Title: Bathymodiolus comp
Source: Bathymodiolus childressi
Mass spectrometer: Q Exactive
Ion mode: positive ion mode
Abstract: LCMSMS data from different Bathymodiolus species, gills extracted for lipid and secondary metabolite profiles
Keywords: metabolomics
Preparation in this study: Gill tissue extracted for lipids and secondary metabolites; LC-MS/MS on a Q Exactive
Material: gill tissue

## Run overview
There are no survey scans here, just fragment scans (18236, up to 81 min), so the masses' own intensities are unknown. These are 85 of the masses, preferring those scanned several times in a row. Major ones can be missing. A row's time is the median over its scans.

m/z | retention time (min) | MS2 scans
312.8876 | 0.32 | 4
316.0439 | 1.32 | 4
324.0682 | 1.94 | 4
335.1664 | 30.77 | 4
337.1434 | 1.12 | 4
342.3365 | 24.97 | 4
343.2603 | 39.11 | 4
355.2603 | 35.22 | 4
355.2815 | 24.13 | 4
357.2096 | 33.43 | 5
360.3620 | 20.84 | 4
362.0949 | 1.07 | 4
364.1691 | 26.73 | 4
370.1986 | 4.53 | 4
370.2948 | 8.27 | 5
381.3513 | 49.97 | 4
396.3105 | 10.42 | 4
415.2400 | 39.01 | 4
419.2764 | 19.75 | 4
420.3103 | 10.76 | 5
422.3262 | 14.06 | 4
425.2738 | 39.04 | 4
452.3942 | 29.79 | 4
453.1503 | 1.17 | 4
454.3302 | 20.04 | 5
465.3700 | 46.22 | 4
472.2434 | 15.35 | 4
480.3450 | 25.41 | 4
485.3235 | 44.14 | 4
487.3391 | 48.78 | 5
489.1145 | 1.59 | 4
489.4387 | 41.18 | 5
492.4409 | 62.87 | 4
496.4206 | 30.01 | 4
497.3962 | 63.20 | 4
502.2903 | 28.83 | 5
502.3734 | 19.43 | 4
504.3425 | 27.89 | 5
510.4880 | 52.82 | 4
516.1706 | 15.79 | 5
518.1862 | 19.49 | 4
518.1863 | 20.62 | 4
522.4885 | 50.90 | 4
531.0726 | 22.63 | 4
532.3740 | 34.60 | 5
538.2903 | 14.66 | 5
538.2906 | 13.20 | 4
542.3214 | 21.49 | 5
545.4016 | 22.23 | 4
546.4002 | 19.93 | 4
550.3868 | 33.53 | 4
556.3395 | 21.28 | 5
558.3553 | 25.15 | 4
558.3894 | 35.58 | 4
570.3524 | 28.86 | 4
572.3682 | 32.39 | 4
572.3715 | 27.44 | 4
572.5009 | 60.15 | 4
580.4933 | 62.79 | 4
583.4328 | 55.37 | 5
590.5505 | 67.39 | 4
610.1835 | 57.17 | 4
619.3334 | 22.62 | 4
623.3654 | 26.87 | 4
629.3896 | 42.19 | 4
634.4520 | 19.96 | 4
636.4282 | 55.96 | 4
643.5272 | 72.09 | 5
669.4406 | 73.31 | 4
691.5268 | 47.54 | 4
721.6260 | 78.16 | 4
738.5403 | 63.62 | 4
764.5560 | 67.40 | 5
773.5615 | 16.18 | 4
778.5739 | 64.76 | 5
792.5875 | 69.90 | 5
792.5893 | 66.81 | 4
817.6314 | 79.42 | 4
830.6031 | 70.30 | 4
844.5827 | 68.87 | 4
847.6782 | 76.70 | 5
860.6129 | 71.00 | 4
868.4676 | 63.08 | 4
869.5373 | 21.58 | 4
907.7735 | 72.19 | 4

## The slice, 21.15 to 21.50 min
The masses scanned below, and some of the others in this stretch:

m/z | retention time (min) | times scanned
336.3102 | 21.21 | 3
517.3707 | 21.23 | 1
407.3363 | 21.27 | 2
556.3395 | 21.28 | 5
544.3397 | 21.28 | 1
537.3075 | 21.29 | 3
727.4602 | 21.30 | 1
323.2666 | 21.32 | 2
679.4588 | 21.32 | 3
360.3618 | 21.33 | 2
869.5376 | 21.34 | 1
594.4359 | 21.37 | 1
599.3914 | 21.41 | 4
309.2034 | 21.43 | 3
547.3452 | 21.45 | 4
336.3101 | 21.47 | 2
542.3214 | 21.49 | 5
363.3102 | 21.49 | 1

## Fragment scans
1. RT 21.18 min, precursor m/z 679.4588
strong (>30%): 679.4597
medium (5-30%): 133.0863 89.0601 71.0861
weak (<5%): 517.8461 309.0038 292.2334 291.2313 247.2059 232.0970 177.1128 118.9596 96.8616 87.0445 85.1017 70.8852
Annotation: [M+Na]+ of C33H68O12; best candidate, uncertain: PPG (11), CC(O)COC(C)COC(C)COC(C)COC(C)COC(C)COC(C)COC(C)COC(C)COC(C)COC(C)CO. This ion alone may not settle the call.
Peak formulas, by exact mass:
  71.0861 C5H11+
  85.1017 C6H13+
  87.0445 C4H7O2+
  89.0601 C4H9O2+
  133.0863 C6H13O3+
  177.1128 C8H17O4+
  247.2059 C17H27O+
  679.4597 precursor

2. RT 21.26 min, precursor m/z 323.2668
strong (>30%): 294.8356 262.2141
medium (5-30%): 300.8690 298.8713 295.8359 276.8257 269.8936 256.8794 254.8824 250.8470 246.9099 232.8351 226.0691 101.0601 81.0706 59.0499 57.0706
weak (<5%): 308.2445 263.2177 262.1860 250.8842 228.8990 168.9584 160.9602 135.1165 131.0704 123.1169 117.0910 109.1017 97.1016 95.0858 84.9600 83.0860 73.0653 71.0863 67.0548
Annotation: Small ions: 101.0601 C5H9O2+, 81.0706 C6H9+.

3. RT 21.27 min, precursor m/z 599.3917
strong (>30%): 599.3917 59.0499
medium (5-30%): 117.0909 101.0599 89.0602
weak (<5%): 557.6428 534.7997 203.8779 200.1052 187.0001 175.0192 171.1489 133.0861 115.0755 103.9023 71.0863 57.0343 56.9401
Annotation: Small ions: 133.0861 C6H13O3+, 117.0909 C6H13O2+, 101.0599 C5H9O2+, 89.0602 C4H9O2+. Commonly read as 89.0602 (polyethylene glycol unit), though other structures fit.

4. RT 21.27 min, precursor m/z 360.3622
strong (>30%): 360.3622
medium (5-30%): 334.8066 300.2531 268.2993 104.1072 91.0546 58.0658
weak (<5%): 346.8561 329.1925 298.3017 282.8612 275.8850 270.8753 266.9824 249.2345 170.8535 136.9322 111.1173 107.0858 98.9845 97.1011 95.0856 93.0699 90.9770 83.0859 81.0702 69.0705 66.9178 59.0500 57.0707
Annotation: Composition C25H46N+; not identified further.

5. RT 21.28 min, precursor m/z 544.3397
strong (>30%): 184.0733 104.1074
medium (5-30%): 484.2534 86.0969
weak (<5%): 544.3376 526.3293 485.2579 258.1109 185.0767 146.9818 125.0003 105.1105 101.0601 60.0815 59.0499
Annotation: A weak lead: LPC 20:4, C28H50NO7P, [M+H]+.
Peak formulas, by exact mass:
  86.0969 C5H12N+
  104.1074 C5H14NO+
  184.0733 C5H15NO4P+
  544.3376 precursor

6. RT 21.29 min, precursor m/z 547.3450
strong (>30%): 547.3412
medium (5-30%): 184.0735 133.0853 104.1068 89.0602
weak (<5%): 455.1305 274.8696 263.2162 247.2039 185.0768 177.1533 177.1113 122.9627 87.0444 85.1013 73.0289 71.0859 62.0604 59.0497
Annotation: Small ions: 104.1068 C5H14NO+, 89.0602 C4H9O2+, 87.0444 C4H7O2+, 85.1013 C6H13+, 73.0289 C3H5O2+, 71.0859 C5H11+, 62.0604 C2H8NO+, 59.0497 C3H7O+. Commonly read as 104.1068 (choline), 89.0602 (polyethylene glycol unit), though other structures fit.

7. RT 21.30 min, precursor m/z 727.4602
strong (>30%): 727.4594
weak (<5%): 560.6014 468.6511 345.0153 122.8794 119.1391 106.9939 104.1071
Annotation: Ion formula probably C37H68NaO12+. This ion alone may not settle the call.

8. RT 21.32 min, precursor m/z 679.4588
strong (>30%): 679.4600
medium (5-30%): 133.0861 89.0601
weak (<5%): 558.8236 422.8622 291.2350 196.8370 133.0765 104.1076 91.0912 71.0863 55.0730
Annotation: Likely PPG (11), CC(O)COC(C)COC(C)COC(C)COC(C)COC(C)COC(C)COC(C)COC(C)COC(C)COC(C)CO (C33H68O12, [M+Na]+). Likely class: Organooxygen compounds. This ion alone may not settle the call.
Peak formulas, by exact mass:
  71.0863 C5H11+
  89.0601 C4H9O2+
  133.0861 C6H13O3+
  679.4600 precursor

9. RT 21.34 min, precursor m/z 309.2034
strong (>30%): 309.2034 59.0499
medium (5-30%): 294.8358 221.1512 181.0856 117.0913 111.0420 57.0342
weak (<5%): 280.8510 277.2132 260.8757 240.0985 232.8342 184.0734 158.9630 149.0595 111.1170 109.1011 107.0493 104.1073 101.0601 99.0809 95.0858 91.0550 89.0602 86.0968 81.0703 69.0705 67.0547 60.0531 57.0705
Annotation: [M+Na]+ of C16H30O4; best candidate, uncertain: 2,2,4-Trimethyl-1,3-pentadienol diisobutyrate, CC(C)C(=O)OCC(C)(C)C(OC(=O)C(C)C)C(C)C.
Ranked candidates for C16H30O4 [M+Na]+:
  52% 2,2,4-Trimethyl-1,3-pentadienol diisobutyrate, CC(C)C(=O)OCC(C)(C)C(OC(=O)C(C)C)C(C)C
  48% other
Peak formulas, by exact mass:
  57.0342 C3H5O+
  59.0499 C3H7O+
  107.0493 C7H7O+
  111.0420 C4H8NaO2+
  117.0913 C6H13O2+
  221.1512 C12H22NaO2+ (loss of C4H8O2)
  309.2034 precursor

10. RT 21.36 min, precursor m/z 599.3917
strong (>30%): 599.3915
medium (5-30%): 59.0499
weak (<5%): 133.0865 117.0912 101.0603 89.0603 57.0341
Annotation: Ion formula probably C34H56NaO7+. This ion alone may not settle the call.
Peak formulas, by exact mass:
  57.0341 C3H5O+
  59.0499 C3H7O+
  101.0603 C5H9O2+
  117.0912 C6H13O2+
  599.3915 precursor

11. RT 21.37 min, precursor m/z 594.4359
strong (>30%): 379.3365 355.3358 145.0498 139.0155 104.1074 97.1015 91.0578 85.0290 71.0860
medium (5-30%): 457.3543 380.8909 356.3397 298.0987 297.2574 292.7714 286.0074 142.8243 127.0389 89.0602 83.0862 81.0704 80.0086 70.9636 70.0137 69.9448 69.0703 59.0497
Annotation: Ion formula probably C34H60NO7+.

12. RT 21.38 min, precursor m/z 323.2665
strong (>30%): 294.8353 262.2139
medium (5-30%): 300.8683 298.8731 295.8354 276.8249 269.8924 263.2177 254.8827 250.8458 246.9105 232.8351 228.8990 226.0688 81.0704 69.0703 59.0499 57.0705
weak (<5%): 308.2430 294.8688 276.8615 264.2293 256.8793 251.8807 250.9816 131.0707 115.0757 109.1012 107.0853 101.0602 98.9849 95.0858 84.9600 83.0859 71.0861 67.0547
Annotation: Small ions: 81.0704 C6H9+, 69.0703 C5H9+, 57.0705 C4H9+.

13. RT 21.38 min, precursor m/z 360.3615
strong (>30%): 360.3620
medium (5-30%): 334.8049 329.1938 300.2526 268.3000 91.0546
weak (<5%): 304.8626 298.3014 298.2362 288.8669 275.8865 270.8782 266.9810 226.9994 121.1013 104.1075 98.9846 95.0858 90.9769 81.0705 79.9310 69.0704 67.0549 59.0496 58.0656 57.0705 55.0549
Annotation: Likely Cetalkonium, CCCCCCCCCCCCCCCC[N+](C)(C)Cc1ccccc1 or a close isomer (C25H46N, [M]+). Likely class: Benzene and substituted derivatives.
Peak formulas, by exact mass:
  55.0549 C4H7+
  57.0705 C4H9+
  58.0656 C3H8N+
  67.0549 C5H7+
  69.0704 C5H9+
  81.0705 C6H9+
  91.0546 C7H7+
  95.0858 C7H11+
  121.1013 C9H13+
  268.3000 C18H38N+ (loss of C7H8)
  360.3620 precursor

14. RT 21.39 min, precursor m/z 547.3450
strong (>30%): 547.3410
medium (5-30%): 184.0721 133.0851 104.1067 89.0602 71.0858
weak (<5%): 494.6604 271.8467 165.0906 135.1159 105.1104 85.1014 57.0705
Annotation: Small ions: 89.0602 C4H9O2+, 85.1014 C6H13+, 71.0858 C5H11+, 57.0705 C4H9+. Commonly read as 89.0602 (polyethylene glycol unit), though other structures fit.

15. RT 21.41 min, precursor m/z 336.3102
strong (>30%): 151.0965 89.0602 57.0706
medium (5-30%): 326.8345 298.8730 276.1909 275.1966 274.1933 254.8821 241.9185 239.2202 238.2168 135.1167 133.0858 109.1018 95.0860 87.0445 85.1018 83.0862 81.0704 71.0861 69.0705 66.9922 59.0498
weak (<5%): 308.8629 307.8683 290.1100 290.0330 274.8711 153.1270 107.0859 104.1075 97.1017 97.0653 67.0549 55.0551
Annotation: Ion formula probably C18H42NO4+. Likely class: Organooxygen compounds.
Peak formulas, by exact mass:
  57.0706 C4H9+
  59.0498 C3H7O+
  69.0705 C5H9+
  71.0861 C5H11+
  81.0704 C6H9+
  83.0862 C6H11+
  85.1018 C6H13+
  87.0445 C4H7O2+
  95.0860 C7H11+
  97.1017 C7H13+
  107.0859 C8H11+
  109.1018 C8H13+
  135.1167 C10H15+
  151.0965 C6H15O4+
  238.2168 C15H28NO+

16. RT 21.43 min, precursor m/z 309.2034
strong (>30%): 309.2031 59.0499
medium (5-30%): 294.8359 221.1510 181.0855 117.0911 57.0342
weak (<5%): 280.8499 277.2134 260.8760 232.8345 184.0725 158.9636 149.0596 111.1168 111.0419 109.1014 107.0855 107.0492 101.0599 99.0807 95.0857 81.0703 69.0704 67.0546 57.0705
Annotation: [M+Na]+ of C16H30O4; best candidate, uncertain: 2,2,4-Trimethyl-1,3-pentadienol diisobutyrate, CC(C)C(=O)OCC(C)(C)C(OC(=O)C(C)C)C(C)C.
Ranked candidates for C16H30O4 [M+Na]+:
  52% 2,2,4-Trimethyl-1,3-pentadienol diisobutyrate, CC(C)C(=O)OCC(C)(C)C(OC(=O)C(C)C)C(C)C
  48% other
Peak formulas, by exact mass:
  57.0342 C3H5O+
  59.0499 C3H7O+
  111.0419 C4H8NaO2+
  111.1168 C8H15+
  117.0911 C6H13O2+
  221.1510 C12H22NaO2+ (loss of C4H8O2)
  309.2031 precursor

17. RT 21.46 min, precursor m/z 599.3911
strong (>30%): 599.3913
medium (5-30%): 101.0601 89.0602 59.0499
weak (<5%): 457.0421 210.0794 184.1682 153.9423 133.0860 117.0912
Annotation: Small ions: 133.0860 C6H13O3+, 117.0912 C6H13O2+, 101.0601 C5H9O2+, 89.0602 C4H9O2+. Commonly read as 89.0602 (polyethylene glycol unit), though other structures fit.

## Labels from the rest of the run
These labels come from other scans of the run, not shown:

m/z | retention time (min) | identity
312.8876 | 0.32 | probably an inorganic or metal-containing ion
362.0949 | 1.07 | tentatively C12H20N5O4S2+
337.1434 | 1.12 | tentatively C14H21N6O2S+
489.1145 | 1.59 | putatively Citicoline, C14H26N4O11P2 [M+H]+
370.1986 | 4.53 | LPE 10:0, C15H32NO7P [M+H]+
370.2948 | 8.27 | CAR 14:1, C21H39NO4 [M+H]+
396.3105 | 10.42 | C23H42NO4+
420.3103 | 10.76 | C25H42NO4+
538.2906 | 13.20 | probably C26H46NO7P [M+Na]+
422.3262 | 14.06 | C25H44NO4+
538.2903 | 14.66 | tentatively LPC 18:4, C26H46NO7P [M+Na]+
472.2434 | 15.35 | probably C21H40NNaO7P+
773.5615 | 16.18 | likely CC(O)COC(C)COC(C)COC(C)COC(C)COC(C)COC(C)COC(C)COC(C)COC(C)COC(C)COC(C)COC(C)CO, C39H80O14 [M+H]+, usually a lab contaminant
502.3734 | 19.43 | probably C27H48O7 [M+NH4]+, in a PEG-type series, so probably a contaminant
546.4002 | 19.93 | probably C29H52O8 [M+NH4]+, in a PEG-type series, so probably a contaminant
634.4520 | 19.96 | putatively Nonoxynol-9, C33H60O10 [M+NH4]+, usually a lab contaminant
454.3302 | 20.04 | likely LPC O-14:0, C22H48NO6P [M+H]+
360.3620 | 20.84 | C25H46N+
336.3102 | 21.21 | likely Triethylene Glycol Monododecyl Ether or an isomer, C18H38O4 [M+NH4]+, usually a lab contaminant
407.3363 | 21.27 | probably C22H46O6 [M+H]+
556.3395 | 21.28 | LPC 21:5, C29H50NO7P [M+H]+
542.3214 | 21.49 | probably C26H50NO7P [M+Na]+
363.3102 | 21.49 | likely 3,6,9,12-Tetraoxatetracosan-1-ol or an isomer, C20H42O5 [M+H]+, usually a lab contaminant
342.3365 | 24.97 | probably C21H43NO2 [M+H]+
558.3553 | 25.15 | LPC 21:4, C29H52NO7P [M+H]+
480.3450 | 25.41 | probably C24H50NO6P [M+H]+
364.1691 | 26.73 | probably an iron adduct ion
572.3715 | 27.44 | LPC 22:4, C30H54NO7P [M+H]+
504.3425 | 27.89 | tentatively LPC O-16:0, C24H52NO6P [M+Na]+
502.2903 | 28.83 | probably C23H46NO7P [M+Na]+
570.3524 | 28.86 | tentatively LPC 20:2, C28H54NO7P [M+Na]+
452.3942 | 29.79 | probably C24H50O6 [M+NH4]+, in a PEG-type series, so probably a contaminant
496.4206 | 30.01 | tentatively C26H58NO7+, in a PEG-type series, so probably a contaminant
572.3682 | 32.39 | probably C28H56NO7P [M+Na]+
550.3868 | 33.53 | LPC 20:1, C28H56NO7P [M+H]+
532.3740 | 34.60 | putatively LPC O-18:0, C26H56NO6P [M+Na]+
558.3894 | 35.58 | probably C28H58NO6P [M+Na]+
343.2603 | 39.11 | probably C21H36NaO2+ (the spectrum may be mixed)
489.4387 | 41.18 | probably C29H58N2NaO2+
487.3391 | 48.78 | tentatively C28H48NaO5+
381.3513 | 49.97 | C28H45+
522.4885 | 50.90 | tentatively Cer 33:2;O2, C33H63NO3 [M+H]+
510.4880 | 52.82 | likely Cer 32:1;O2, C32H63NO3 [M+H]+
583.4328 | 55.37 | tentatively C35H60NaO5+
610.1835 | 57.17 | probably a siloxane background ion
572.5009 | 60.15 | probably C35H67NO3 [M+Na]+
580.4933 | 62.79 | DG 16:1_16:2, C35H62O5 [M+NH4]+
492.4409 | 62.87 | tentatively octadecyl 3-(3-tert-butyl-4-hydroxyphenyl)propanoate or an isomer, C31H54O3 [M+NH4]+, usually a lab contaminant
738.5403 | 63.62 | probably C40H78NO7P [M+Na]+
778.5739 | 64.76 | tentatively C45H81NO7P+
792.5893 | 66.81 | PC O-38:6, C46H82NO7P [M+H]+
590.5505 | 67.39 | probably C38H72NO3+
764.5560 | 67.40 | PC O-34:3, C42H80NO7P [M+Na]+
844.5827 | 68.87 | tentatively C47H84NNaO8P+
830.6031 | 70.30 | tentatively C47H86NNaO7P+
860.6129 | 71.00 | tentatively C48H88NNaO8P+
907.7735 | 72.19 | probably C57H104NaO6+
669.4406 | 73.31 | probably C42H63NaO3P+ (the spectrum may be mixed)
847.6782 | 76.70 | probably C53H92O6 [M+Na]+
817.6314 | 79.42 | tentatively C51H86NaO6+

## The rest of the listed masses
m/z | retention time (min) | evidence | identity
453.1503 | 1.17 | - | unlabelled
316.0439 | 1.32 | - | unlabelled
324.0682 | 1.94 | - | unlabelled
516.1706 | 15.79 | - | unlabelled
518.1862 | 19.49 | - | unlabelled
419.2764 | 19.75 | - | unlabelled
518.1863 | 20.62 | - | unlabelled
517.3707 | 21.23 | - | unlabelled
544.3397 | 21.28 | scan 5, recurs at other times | tentatively LPC 20:4, C28H50NO7P [M+H]+ (perhaps background, or a peak's tail)
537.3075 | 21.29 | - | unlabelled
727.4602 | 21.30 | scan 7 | tentatively C37H68NaO12+
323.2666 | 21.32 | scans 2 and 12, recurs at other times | unlabelled (perhaps background, or a peak's tail)
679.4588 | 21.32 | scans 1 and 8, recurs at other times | likely PPG (11), C33H68O12 [M+Na]+, usually a lab contaminant (perhaps background, or a peak's tail)
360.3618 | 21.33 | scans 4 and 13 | likely Cetalkonium or an isomer, C25H46N [M]+, usually a lab contaminant
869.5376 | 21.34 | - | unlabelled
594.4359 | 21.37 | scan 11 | tentatively C34H60NO7+
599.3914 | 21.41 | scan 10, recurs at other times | tentatively C34H56NaO7+ (perhaps background, or a peak's tail)
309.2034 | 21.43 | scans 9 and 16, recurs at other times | tentatively 2,2,4-Trimethyl-1,3-pentadienol diisobutyrate, C16H30O4 [M+Na]+, usually a lab contaminant (perhaps background, or a peak's tail)
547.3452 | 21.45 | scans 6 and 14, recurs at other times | unlabelled (perhaps background, or a peak's tail)
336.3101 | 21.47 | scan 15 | tentatively C18H42NO4+
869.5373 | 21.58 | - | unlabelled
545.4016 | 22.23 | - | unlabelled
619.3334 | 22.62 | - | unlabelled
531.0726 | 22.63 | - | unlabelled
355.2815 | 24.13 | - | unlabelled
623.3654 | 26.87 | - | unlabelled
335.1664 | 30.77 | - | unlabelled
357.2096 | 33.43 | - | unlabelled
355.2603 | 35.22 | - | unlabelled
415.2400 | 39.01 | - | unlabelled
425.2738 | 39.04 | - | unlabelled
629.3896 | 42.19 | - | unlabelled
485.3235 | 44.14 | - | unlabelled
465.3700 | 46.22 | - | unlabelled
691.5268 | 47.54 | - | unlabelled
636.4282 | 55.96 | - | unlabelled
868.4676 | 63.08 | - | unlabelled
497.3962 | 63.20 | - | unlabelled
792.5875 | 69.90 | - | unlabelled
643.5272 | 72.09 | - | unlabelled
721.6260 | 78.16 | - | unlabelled